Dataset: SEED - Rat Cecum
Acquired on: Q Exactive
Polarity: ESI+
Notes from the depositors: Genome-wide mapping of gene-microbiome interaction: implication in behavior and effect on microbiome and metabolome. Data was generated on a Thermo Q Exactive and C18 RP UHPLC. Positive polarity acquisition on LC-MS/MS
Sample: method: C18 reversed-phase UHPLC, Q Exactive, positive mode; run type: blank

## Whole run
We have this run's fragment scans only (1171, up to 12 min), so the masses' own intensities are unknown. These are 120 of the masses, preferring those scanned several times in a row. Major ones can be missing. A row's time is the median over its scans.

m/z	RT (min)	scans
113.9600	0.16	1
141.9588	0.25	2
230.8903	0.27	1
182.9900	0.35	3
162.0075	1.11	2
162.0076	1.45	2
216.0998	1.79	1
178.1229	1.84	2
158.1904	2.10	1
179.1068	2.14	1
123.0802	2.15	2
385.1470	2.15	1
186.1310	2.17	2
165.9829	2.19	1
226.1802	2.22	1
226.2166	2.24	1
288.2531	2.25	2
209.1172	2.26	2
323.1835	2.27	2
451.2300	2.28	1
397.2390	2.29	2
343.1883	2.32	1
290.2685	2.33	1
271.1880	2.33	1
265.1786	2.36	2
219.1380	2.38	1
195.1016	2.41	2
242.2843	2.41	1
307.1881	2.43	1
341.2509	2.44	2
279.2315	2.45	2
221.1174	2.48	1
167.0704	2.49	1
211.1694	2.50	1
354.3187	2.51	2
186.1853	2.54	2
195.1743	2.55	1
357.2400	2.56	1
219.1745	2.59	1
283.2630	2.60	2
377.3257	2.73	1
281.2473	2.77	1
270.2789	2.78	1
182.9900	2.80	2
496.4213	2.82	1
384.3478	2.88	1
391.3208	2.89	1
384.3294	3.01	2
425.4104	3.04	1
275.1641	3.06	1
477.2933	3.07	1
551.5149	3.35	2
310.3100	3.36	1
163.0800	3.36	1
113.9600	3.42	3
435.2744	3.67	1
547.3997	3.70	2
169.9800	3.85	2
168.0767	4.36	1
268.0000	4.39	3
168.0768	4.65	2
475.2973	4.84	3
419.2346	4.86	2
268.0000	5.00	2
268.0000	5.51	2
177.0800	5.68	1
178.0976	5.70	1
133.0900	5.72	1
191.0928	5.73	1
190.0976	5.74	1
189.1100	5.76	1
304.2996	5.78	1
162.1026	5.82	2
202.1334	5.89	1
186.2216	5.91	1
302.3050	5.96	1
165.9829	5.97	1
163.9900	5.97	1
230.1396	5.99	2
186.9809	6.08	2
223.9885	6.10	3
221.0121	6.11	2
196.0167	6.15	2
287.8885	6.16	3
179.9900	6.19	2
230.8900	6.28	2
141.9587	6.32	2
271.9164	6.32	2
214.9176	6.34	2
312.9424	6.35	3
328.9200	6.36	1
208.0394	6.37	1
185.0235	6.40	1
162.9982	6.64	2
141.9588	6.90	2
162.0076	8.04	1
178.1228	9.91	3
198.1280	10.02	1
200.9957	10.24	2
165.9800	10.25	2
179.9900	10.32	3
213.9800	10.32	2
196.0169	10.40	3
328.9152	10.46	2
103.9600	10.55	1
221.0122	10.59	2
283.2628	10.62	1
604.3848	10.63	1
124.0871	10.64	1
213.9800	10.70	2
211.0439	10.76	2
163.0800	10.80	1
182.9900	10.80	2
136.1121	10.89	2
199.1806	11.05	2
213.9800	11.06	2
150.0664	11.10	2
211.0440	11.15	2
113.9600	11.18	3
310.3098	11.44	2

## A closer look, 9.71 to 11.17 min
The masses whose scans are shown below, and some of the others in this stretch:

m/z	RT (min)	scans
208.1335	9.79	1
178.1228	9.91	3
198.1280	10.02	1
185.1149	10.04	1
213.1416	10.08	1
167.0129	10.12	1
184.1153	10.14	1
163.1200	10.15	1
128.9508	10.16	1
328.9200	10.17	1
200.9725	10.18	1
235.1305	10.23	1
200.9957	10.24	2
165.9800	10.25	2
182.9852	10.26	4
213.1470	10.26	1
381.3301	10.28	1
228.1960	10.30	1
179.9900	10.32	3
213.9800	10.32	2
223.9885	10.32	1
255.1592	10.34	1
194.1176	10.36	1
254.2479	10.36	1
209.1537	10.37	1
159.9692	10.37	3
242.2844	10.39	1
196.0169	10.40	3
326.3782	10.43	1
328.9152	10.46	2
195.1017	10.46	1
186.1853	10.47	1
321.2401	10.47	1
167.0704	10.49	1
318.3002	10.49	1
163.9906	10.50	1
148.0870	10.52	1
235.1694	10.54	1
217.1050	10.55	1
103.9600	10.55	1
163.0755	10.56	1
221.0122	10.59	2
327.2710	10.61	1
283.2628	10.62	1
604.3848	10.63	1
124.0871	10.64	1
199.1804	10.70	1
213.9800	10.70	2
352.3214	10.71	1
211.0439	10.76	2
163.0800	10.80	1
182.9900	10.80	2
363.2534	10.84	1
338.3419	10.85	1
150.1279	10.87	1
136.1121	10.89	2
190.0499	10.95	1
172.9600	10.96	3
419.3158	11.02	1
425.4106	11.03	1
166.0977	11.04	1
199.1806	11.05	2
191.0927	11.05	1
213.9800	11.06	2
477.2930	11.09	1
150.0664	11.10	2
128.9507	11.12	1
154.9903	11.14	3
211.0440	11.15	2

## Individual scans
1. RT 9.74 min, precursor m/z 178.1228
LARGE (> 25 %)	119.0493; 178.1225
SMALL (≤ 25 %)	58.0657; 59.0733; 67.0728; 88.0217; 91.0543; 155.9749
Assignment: The ion is C11H16NO+. Class: Benzene and substituted derivatives.
Assigned peaks:
  58.0657 C3H8N+
  91.0543 C7H7+ loss of C4H9NO
  119.0493 C8H7O+ loss of C3H9N
  178.1225 C11H16NO+ (precursor)
Structure candidates for C11H16NO [M]+, most likely first:
  (3-formylphenyl)methyl-trimethylazanium, C[N+](C)(C)Cc1cccc(C=O)c1, p=0.18
  (2-formylphenyl)methyl-trimethylazanium, C[N+](C)(C)Cc1ccccc1C=O, p=0.18
  trimethyl(phenacyl)azanium, C[N+](C)(C)CC(=O)c1ccccc1, p=0.16
  (4-formylphenyl)methyl-trimethylazanium, C[N+](C)(C)Cc1ccc(C=O)cc1, p=0.04
  other, p=0.44

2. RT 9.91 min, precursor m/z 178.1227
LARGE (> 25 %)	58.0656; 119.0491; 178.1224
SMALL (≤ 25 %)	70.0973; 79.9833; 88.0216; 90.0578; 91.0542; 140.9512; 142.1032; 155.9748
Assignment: The ion is C11H16NO+.
Assigned peaks:
  58.0656 C3H8N+
  91.0542 C7H7+ loss of C4H9NO
  119.0491 C8H7O+ loss of C3H9N
  178.1224 C11H16NO+ (precursor)
Structure candidates for C11H16NO [M]+, most likely first:
  (3-formylphenyl)methyl-trimethylazanium, C[N+](C)(C)Cc1cccc(C=O)c1, p=0.17
  (2-formylphenyl)methyl-trimethylazanium, C[N+](C)(C)Cc1ccccc1C=O, p=0.17
  trimethyl(phenacyl)azanium, C[N+](C)(C)CC(=O)c1ccccc1, p=0.16
  (4-formylphenyl)methyl-trimethylazanium, C[N+](C)(C)Cc1ccc(C=O)cc1, p=0.04
  other, p=0.46

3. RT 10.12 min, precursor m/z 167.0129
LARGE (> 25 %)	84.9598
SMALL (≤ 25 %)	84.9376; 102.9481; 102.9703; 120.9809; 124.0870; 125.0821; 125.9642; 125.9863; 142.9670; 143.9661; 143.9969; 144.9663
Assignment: Reads as inorganic or metal-containing ion.

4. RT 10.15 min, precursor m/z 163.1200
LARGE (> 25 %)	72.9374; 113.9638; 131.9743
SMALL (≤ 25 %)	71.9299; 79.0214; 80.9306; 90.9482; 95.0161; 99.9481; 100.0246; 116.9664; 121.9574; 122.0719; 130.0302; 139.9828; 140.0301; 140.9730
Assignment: Reads as inorganic or metal-containing ion.

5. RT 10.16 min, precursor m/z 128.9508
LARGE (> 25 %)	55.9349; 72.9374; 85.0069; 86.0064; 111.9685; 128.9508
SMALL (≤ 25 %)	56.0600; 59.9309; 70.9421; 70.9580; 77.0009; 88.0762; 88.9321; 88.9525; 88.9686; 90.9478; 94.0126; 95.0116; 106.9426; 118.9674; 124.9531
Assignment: Reads as inorganic or metal-containing ion.

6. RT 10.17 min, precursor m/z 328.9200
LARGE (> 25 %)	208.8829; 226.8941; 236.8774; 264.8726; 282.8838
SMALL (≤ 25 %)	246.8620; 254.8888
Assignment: Reads as inorganic or metal-containing ion.

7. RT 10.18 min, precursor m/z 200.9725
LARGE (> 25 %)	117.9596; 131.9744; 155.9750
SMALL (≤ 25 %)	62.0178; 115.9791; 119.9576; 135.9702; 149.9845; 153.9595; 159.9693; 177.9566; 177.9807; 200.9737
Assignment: Reads as inorganic or metal-containing ion.

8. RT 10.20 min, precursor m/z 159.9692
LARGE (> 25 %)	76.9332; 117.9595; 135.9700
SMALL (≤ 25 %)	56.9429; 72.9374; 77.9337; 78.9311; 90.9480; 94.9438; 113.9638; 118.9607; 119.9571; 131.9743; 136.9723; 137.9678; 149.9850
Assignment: Reads as inorganic or metal-containing ion.

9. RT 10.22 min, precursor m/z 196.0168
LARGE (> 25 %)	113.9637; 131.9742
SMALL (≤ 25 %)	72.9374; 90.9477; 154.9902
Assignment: Reads as inorganic or metal-containing ion.

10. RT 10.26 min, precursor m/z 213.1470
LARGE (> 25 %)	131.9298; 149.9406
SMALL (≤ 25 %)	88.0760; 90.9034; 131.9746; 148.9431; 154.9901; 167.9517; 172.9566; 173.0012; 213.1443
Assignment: Reads as inorganic or metal-containing ion.

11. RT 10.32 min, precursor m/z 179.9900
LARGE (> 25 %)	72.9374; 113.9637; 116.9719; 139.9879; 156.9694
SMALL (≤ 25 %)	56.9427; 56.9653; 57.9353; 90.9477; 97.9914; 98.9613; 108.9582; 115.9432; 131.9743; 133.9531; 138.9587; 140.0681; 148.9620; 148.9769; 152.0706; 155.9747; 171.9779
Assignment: Reads as inorganic or metal-containing ion.

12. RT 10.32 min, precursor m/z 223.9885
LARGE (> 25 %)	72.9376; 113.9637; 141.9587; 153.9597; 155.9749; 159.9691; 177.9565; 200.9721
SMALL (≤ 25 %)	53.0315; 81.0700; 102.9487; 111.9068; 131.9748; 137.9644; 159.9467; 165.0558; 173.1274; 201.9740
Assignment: Reads as inorganic or metal-containing ion.

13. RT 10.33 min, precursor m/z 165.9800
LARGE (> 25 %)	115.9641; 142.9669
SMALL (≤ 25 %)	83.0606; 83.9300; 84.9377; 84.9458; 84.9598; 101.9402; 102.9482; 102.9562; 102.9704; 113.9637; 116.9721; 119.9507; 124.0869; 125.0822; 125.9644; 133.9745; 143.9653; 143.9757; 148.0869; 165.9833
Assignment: Reads as inorganic or metal-containing ion.

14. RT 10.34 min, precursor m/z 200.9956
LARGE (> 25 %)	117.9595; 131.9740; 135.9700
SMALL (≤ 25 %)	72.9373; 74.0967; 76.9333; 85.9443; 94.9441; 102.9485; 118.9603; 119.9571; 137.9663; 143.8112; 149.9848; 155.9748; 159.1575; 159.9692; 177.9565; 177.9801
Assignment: Reads as inorganic or metal-containing ion.

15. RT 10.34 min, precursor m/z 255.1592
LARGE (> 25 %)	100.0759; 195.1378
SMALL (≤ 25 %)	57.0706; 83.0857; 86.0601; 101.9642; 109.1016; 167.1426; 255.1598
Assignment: Likely formula C14H22O4 ([M+H]+, ion C14H23O4+). This scan alone may not settle the call.
Assigned peaks:
  57.0706 C4H9+
  83.0857 C6H11+
  109.1016 C8H13+
  167.1426 C11H19O+ loss of C3H4O3
  195.1378 C12H19O2+ loss of C2H4O2
  255.1598 C14H23O4+ (precursor)

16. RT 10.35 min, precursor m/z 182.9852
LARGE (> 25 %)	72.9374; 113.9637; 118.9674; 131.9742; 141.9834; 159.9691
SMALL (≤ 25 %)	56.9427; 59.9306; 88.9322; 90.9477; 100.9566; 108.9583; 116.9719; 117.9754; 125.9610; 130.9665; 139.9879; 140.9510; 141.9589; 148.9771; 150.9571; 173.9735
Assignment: Reads as inorganic or metal-containing ion.

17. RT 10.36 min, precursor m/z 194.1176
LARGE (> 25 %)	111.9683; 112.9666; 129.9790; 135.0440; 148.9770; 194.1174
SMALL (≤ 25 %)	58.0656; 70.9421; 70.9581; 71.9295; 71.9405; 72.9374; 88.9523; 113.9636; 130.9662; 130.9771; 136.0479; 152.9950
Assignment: Likely formula C11H16NO2 ([M]+, ion C11H16NO2+). Some main peaks are unassigned, so the spectrum may be mixed.

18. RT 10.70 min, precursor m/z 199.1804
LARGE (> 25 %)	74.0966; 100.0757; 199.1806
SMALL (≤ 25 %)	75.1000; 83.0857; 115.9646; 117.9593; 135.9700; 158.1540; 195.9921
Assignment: Likely formula C11H22N2O ([M+H]+, ion C11H23N2O+). Class: Organic carbonic acids and derivatives.
Assigned peaks:
  74.0966 C4H12N+
  83.0857 C6H11+
  100.0757 C5H10NO+ loss of C6H13N
  158.1540 C9H20NO+ loss of C2H3N
  199.1806 C11H23N2O+ (precursor)
Structure candidates for C11H22N2O [M+H]+, most likely first:
  3-cyclohexyl-1,1-diethylurea, CCN(CC)C(=O)NC1CCCCC1, p=0.23
  other, p=0.77

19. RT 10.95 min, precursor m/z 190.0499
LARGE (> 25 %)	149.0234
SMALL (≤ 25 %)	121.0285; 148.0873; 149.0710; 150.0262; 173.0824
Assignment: Best ion formula, uncertain: C10H8NO3+.
Assigned peaks:
  149.0234 C8H5O3+ loss of C2H3N

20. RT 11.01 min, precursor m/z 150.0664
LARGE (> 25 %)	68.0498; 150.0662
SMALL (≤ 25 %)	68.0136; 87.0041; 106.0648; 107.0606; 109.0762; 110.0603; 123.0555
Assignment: Likely formula C7H7N3O ([M+H]+, ion C7H8N3O+).
Assigned peaks:
  68.0136 C3H2NO+ loss of C4H6N2
  68.0498 C4H6N+ loss of C3H2N2O
  107.0606 C6H7N2+ loss of HNCO
  110.0603 C6H8NO+ loss of CN2
  123.0555 C6H7N2O+ loss of HCN
  150.0662 C7H8N3O+ (precursor)
Structure candidates for C7H7N3O [M+H]+, most likely first:
  5,8-dihydro-3H-pyrido[2,3-d]pyrimidin-4-one, O=c1[nH]cnc2c1CC=CN2, p=0.25
  6-methyl-1,7-dihydropyrrolo[2,3-d]pyrimidin-2-one, Cc1cc2cnc(=O)[nH]c2[nH]1, p=0.09
  6-methyl-3,7-dihydropyrrolo[2,3-d]pyrimidin-4-one, Cc1cc2c(=O)[nH]cnc2[nH]1, p=0.04
  1,6-dihydropyridazino[3,4-f]oxazepine, c1c[nH]oc2ccn[nH]c-2c1, p=0.03
  other, p=0.59

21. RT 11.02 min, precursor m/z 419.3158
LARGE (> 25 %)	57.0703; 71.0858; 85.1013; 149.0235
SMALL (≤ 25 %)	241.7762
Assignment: Likely formula C26H42O4 ([M+H]+, ion C26H43O4+). Class: Benzene and substituted derivatives.
Assigned peaks:
  57.0703 C4H9+
  71.0858 C5H11+
  85.1013 C6H13+
  149.0235 C8H5O3+

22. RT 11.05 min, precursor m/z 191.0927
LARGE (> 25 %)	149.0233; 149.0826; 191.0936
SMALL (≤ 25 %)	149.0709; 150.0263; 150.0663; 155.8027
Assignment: Best ion formula, uncertain: C9H11N4O+.

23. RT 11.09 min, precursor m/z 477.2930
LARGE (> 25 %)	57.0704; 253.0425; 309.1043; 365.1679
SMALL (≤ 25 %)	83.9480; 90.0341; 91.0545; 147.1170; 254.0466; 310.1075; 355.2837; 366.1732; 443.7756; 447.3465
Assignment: Best ion formula, uncertain: C28H43FO3P+.
Assigned peaks:
  57.0704 C4H9+
  147.1170 C11H15+
  309.1043 C16H19FO3P+
  365.1679 C20H27FO3P+
Structure candidates for C28H42FO3P [M+H]+, most likely first:
  CC(C)(C)c1ccc(OP(=O)(F)Oc2ccc(C(C)(C)C)cc2C(C)(C)C)c(C(C)(C)C)c1, p=0.31
  other, p=0.69

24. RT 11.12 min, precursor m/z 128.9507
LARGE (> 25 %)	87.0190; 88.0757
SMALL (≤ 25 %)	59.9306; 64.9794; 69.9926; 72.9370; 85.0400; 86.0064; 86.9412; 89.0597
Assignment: No confident match or formula.

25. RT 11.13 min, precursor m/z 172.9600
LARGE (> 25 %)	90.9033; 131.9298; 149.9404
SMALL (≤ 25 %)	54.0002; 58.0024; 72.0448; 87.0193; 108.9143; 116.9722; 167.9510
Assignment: Reads as inorganic or metal-containing ion.

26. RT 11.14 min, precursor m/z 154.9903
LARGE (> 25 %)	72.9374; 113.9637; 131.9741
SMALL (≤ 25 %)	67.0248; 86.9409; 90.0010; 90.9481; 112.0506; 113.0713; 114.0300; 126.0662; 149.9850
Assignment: Reads as inorganic or metal-containing ion.

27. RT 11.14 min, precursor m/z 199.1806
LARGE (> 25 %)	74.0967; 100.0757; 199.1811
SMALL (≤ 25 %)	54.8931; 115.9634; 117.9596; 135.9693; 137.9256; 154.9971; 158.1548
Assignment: Likely formula C11H22N2O ([M+H]+, ion C11H23N2O+). Class: Organic carbonic acids and derivatives.
Assigned peaks:
  74.0967 C4H12N+
  100.0757 C5H10NO+ loss of C6H13N
  158.1548 C9H20NO+ loss of C2H3N
  199.1811 C11H23N2O+ (precursor)
Structure candidates for C11H22N2O [M+H]+, most likely first:
  3-cyclohexyl-1,1-diethylurea, CCN(CC)C(=O)NC1CCCCC1, p=0.23
  other, p=0.77

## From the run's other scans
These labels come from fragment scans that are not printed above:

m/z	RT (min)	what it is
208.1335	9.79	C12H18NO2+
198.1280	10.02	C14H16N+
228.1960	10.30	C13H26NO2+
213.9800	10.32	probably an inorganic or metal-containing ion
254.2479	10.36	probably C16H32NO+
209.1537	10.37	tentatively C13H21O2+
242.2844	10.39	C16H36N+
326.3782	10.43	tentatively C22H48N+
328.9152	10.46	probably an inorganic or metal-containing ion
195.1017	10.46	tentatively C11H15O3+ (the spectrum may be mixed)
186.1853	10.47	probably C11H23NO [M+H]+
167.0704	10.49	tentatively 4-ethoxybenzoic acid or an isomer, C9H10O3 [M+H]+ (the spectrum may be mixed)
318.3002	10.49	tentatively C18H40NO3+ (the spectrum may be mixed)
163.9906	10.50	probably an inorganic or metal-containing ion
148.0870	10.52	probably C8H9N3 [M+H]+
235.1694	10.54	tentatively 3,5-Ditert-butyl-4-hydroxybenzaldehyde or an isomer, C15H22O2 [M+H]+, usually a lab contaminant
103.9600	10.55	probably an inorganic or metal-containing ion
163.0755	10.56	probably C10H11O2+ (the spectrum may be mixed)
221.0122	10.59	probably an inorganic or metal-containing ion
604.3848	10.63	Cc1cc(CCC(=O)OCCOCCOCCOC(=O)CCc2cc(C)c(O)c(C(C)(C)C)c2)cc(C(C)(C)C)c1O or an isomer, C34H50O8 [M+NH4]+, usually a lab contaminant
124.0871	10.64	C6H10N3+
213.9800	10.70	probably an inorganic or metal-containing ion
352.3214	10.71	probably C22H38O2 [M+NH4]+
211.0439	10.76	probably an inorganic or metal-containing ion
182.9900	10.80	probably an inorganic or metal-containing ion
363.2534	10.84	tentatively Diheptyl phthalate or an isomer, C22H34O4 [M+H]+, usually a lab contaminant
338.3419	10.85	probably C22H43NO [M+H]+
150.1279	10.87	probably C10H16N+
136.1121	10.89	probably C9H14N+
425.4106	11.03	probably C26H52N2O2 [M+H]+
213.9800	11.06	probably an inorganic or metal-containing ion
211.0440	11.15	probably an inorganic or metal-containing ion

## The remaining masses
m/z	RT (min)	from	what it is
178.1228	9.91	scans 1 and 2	C11H16NO+
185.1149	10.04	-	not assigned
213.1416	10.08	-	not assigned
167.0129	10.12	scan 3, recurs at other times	probably an inorganic or metal-containing ion (perhaps background, or a peak's tail)
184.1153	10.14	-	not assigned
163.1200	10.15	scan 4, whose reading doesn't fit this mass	not assigned
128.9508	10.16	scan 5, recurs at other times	probably an inorganic or metal-containing ion (perhaps background, or a peak's tail)
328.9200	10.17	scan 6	probably an inorganic or metal-containing ion
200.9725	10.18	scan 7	probably an inorganic or metal-containing ion
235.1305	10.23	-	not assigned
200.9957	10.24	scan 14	probably an inorganic or metal-containing ion
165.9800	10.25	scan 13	probably an inorganic or metal-containing ion
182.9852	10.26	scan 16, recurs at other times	probably an inorganic or metal-containing ion (perhaps background, or a peak's tail)
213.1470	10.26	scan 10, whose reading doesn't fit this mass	not assigned
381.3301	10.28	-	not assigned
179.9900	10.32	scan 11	probably an inorganic or metal-containing ion
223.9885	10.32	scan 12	probably an inorganic or metal-containing ion
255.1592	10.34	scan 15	probably C14H22O4 [M+H]+
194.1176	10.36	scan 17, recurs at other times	probably C11H16NO2 [M]+ (the spectrum may be mixed) (perhaps background, or a peak's tail)
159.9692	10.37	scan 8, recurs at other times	probably an inorganic or metal-containing ion (perhaps background, or a peak's tail)
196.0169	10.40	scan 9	probably an inorganic or metal-containing ion
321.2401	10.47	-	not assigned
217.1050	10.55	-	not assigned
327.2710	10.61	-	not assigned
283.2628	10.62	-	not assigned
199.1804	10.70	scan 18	probably C11H22N2O [M+H]+
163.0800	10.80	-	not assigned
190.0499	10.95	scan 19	tentatively C10H8NO3+
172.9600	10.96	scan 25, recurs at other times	probably an inorganic or metal-containing ion (perhaps background, or a peak's tail)
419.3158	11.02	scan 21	probably C26H42O4 [M+H]+
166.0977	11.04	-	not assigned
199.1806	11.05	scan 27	probably C11H22N2O [M+H]+
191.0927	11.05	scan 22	tentatively C9H11N4O+
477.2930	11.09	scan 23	tentatively C28H43FO3P+
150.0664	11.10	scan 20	probably C7H7N3O [M+H]+
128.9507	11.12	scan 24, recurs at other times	not assigned (perhaps background, or a peak's tail)
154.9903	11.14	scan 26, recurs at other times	probably an inorganic or metal-containing ion (perhaps background, or a peak's tail)